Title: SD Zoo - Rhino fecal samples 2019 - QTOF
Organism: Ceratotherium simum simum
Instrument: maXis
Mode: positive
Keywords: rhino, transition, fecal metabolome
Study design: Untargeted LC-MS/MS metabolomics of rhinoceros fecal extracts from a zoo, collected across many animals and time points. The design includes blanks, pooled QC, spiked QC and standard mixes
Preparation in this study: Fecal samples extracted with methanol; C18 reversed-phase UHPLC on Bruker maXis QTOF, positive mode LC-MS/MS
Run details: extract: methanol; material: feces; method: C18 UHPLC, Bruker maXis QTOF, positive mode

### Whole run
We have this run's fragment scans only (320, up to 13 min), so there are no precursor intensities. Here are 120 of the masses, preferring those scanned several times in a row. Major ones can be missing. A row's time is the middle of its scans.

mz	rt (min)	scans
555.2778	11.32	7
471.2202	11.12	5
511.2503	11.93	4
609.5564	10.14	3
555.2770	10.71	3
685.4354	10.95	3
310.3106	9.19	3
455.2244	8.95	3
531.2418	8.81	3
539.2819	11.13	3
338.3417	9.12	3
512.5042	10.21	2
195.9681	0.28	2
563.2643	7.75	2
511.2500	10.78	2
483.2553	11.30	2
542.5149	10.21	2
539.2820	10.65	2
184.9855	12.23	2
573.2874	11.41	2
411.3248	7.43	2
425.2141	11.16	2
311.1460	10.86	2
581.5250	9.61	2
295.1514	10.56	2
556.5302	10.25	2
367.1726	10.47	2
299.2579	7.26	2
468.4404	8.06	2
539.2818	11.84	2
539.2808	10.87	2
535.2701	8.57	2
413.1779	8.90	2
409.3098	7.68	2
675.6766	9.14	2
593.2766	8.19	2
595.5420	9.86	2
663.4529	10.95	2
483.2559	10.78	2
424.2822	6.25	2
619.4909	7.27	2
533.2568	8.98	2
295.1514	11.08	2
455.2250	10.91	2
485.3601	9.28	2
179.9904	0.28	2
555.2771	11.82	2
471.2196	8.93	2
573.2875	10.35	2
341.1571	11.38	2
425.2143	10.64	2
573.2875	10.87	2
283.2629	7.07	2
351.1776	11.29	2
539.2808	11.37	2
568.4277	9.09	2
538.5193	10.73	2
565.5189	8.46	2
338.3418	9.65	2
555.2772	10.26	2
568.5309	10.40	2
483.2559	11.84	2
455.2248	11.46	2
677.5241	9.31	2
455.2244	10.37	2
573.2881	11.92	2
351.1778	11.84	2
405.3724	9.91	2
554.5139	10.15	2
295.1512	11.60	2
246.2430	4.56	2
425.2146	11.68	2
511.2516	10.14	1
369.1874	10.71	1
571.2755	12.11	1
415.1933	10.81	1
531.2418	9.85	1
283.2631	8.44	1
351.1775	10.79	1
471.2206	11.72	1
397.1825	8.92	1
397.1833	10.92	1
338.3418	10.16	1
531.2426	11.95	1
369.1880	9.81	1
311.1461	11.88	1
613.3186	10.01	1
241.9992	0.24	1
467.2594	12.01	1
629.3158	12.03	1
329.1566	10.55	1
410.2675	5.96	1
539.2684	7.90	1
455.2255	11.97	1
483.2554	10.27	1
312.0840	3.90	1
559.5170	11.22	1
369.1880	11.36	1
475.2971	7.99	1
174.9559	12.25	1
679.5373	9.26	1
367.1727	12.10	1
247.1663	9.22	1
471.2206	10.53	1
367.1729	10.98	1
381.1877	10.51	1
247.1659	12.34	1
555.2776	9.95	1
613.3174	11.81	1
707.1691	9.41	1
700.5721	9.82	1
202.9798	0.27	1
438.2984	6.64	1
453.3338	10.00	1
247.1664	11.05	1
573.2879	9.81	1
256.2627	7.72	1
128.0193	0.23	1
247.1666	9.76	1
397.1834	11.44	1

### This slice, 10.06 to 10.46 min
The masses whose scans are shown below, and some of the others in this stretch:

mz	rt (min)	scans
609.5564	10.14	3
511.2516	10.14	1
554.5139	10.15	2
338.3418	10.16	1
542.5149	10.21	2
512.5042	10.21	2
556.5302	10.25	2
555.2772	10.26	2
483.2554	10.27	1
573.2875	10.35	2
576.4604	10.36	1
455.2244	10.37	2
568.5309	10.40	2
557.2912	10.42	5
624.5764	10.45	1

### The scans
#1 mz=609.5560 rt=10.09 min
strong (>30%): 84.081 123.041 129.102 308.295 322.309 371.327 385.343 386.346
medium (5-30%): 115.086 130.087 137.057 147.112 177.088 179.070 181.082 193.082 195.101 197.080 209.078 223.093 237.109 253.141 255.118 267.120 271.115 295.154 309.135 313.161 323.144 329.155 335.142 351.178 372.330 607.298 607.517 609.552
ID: C37H73N2O4+; most likely C37H72N2O4 as [M+H]+. No structure assigned. (p = 0.98). Likely class: Carboxylic acids and derivatives.
Candidates for C37H72N2O4 [M+H]+, with the chance of each: CCCCCCCCCCCCCCCC(=O)NCCCCC(NC(=O)CCCCCCCCCCCCCC)C(=O)O (in silico), p=7%; 2,5-bis(hexadecanoylamino)pentanoic acid, CCCCCCCCCCCCCCCC(=O)NCCCC(NC(=O)CCCCCCCCCCCCCCC)C(=O)O, p=7%; CCCCCCCCCCCCCCCC(=O)NC(CCCCNC(=O)CCCCCCCCCCCCCC)C(=O)O (in silico), p=5%; other, p=81%
Assigned peaks: m/z 609.552 C37H73N2O4+ (precursor); m/z 385.343 C22H45N2O3+; m/z 371.327 C21H43N2O3+; m/z 322.309 C21H40NO+; m/z 308.295 C20H38NO+; m/z 147.112 C6H15N2O2+; m/z 130.087 C6H12NO2+; m/z 129.102 C6H13N2O+; m/z 115.086 C5H11N2O+; m/z 84.081 C5H10N+

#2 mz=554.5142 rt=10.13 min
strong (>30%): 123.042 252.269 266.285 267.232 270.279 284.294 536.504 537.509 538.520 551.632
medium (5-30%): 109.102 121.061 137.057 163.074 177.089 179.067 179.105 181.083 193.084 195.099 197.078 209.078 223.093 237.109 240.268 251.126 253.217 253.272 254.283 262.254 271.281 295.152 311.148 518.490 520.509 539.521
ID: A weak lead: Cer 34:1;O3, C34H67NO4, [M+H]+.

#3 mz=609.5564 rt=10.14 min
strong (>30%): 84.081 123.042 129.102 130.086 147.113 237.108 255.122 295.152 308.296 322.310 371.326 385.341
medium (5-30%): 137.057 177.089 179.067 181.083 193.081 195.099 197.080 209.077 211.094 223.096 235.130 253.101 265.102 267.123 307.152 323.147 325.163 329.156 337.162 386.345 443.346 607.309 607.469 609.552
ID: C37H73N2O4+; most likely C37H72N2O4 as [M+H]+. No structure assigned.

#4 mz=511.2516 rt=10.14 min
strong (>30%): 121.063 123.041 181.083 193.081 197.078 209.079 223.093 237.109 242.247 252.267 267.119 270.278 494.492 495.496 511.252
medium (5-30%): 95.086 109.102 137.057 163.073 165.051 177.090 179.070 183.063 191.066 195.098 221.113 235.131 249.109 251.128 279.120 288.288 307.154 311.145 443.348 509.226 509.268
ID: Best ion formula, uncertain: C22H35N6O8+. This spectrum alone may not be enough to confirm it. (p = 0.62).
Candidates for C22H34N6O8 [M+H]+, with the chance of each: CC(NC(=O)C1CCCN1C(=O)CNC(=O)C1CC(O)CN1C(=O)C1CCCN1C(=O)CN)C(=O)O, p=39%; other, p=61%
Assigned peaks: m/z 511.252 C22H35N6O8+ (precursor); m/z 109.102 C8H13+; m/z 95.086 C7H11+

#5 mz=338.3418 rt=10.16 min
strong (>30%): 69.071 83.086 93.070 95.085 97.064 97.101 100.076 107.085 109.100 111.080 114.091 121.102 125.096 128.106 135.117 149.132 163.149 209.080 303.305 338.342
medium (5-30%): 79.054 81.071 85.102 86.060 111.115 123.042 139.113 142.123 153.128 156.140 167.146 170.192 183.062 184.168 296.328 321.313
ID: C22H44NO+; most likely C22H43NO as [M+H]+. No structure assigned. (p = 0.96). Likely class: Fatty Acyls.
Assigned peaks: m/z 338.342 C22H44NO+ (precursor); m/z 321.313 C22H41O+; m/z 303.305 C22H39+; m/z 170.192 C11H24N+; m/z 163.149 C12H19+; m/z 156.140 C9H18NO+; m/z 153.128 C10H17O+; m/z 149.132 C11H17+; m/z 142.123 C8H16NO+; m/z 139.113 C9H15O+; m/z 135.117 C10H15+; m/z 128.106 C7H14NO+; m/z 125.096 C8H13O+; m/z 121.102 C9H13+; m/z 114.091 C6H12NO+; m/z 111.080 C7H11O+; m/z 109.100 C8H13+; m/z 107.085 C8H11+; m/z 100.076 C5H10NO+; m/z 97.101 C7H13+; m/z 97.064 C6H9O+; m/z 95.085 C7H11+; m/z 93.070 C7H9+; m/z 86.060 C4H8NO+; m/z 85.102 C6H13+; m/z 83.086 C6H11+; m/z 81.071 C6H9+; m/z 79.054 C6H7+; m/z 69.071 C5H9+

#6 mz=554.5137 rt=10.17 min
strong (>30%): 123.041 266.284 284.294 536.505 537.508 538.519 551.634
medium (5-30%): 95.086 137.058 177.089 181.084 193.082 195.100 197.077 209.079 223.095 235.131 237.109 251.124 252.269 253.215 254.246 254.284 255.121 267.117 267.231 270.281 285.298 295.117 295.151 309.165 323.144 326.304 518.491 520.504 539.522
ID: Composition C34H68NO4+; not identified further.

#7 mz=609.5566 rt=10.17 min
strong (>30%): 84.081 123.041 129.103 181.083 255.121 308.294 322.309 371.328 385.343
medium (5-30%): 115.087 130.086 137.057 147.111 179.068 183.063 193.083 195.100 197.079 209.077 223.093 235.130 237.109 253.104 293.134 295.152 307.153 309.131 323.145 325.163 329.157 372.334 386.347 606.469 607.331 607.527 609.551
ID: Fragments with one fitting formula: 115.087 C5H11N2O+, 84.081 C5H10N+. Possible markers: 84.081 (lysine or pipecolate immonium). No confident formula. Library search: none.

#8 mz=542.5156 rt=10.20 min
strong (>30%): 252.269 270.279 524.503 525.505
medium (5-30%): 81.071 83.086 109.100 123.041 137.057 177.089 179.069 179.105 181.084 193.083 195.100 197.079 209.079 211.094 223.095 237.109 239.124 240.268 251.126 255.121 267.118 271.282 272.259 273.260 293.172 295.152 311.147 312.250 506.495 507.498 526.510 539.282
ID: C33H68NO4+; most likely C33H67NO4 as [M+H]+. No structure assigned. A better scan would help confirm this. (p = 0.75).
Assigned peaks: m/z 524.503 C33H66NO3+; m/z 506.495 C33H64NO2+; m/z 272.259 C16H34NO2+; m/z 270.279 C17H36NO+; m/z 252.269 C17H34N+; m/z 240.268 C16H34N+; m/z 83.086 C6H11+; m/z 81.071 C6H9+

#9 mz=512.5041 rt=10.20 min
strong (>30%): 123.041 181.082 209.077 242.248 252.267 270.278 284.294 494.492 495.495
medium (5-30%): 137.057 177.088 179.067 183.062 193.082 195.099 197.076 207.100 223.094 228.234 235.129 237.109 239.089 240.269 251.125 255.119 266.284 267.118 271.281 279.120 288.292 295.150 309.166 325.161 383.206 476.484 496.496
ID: Probably Cer 32:0;O2, C32H65NO3, as [M+H]+.

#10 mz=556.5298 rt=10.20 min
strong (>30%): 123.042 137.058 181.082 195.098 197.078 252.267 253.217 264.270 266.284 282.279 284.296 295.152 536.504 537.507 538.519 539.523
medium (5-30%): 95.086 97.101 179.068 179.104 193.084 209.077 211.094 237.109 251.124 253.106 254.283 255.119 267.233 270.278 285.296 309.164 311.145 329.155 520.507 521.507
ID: A weak lead: Cer 34:0;O3, C34H69NO4, [M+H]+.

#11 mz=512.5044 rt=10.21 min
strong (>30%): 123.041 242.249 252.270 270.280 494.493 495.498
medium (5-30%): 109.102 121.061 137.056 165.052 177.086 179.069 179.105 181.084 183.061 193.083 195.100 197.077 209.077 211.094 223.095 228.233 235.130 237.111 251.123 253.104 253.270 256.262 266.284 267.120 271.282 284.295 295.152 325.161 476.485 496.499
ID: C32H66NO3+; most likely C32H65NO3 as [M+H]+. No structure assigned. (p = 0.83). Likely class: Sphingolipids.
Assigned peaks: m/z 494.493 C32H64NO2+; m/z 476.485 C32H62NO+; m/z 284.295 C18H38NO+; m/z 270.280 C17H36NO+; m/z 266.284 C18H36N+; m/z 256.262 C16H34NO+; m/z 252.270 C17H34N+; m/z 242.249 C15H32NO+; m/z 228.233 C14H30NO+; m/z 109.102 C8H13+

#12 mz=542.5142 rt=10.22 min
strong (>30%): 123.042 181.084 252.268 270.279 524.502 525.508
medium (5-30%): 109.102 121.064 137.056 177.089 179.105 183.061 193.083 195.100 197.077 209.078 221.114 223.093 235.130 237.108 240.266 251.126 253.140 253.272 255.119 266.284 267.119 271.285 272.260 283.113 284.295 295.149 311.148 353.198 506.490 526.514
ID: C33H68NO4+; most likely C33H67NO4 as [M+H]+. No structure assigned.

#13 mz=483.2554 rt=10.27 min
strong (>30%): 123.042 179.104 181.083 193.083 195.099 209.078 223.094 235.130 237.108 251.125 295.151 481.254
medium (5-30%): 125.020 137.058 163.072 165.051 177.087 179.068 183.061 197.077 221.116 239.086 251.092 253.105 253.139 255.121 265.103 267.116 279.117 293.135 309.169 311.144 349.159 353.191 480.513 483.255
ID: Best ion formula, uncertain: C23H40NaO9+. A better scan would help confirm this. (p = 0.70).
Assigned peaks: m/z 483.255 C23H40NaO9+ (precursor); m/z 353.191 C17H30NaO6+; m/z 311.144 C14H24NaO6+; m/z 293.135 C14H22NaO5+; m/z 253.105 C11H18NaO5+; m/z 251.092 C13H15O5+; m/z 125.020 C4H6NaO3+

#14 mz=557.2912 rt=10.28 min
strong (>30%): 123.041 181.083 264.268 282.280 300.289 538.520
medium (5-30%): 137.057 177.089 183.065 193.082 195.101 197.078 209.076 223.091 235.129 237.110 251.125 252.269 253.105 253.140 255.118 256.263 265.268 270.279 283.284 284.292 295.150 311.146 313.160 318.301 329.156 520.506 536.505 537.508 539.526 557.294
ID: No confident formula. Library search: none.

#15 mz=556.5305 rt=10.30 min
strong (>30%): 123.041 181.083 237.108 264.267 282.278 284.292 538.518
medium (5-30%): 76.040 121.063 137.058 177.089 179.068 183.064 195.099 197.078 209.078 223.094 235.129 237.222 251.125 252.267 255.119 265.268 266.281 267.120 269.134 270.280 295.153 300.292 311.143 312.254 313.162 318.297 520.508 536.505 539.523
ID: A weak lead: Cer 34:0;O3, C34H69NO4, [M+H]+. Much of the strong signal is not assigned to this ion.

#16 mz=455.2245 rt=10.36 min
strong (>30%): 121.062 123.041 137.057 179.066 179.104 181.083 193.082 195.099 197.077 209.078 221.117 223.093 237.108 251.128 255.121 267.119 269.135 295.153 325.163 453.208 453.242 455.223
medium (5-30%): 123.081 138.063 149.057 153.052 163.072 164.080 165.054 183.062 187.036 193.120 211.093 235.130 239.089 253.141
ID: C21H36NaO9+; most likely C21H36O9 as [M+Na]+. No structure assigned. A better scan would help confirm this. (p = 0.75).
Assigned peaks: m/z 455.223 C21H36NaO9+ (precursor); m/z 269.135 C12H22NaO5+; m/z 239.089 C10H16NaO5+; m/z 193.120 C10H18NaO2+; m/z 153.052 C6H10NaO3+; m/z 149.057 C7H10NaO2+; m/z 123.081 C8H11O+

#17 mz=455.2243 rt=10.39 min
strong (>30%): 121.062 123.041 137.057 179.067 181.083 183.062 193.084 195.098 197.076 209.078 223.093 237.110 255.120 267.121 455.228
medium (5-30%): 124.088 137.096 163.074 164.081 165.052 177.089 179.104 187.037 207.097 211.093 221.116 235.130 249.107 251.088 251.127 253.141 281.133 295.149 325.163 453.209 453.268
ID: C21H36NaO9+; most likely C21H36O9 as [M+Na]+. No structure assigned. A better scan would help confirm this. (p = 0.71).
Assigned peaks: m/z 455.228 C21H36NaO9+ (precursor); m/z 251.088 C11H16NaO5+; m/z 137.096 C9H13O+

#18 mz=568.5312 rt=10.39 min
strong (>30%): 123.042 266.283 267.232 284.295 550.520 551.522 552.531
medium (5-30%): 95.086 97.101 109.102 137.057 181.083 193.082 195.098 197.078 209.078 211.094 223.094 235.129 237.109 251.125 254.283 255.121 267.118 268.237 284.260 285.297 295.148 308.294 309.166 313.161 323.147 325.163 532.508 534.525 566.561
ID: C35H70NO4+; most likely C35H69NO4 as [M+H]+. No structure assigned. (p = 0.85). Likely class: Sphingolipids.
Assigned peaks: m/z 550.520 C35H68NO3+; m/z 532.508 C35H66NO2+; m/z 308.294 C20H38NO+; m/z 284.295 C18H38NO+; m/z 284.260 C17H34NO2+; m/z 267.232 C17H31O2+; m/z 266.283 C18H36N+; m/z 254.283 C17H36N+; m/z 109.102 C8H13+; m/z 97.101 C7H13+; m/z 95.086 C7H11+

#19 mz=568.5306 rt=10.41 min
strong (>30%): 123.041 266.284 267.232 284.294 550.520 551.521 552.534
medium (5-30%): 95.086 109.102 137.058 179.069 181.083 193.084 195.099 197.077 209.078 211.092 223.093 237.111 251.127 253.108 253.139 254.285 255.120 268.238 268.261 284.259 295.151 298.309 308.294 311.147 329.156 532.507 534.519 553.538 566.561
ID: A weak lead: Cer 35:1;O3, C35H69NO4, [M+H]+.

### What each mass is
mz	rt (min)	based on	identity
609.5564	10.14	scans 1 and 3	probably C37H72N2O4 [M+H]+
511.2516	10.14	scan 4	tentatively C22H35N6O8+
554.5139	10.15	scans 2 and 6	tentatively Cer 34:1;O3, C34H67NO4 [M+H]+
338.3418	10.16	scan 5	probably C22H43NO [M+H]+
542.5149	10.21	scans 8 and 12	probably C33H67NO4 [M+H]+
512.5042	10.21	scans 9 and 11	likely Cer 32:0;O2, C32H65NO3 [M+H]+
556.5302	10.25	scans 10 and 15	tentatively Cer 34:0;O3, C34H69NO4 [M+H]+
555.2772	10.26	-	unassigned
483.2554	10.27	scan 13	tentatively C23H40NaO9+
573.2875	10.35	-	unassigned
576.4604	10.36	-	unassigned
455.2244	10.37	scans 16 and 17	probably C21H36O9 [M+Na]+
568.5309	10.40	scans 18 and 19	tentatively Cer 35:1;O3, C35H69NO4 [M+H]+
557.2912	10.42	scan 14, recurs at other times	unassigned (perhaps background, or a peak's tail)
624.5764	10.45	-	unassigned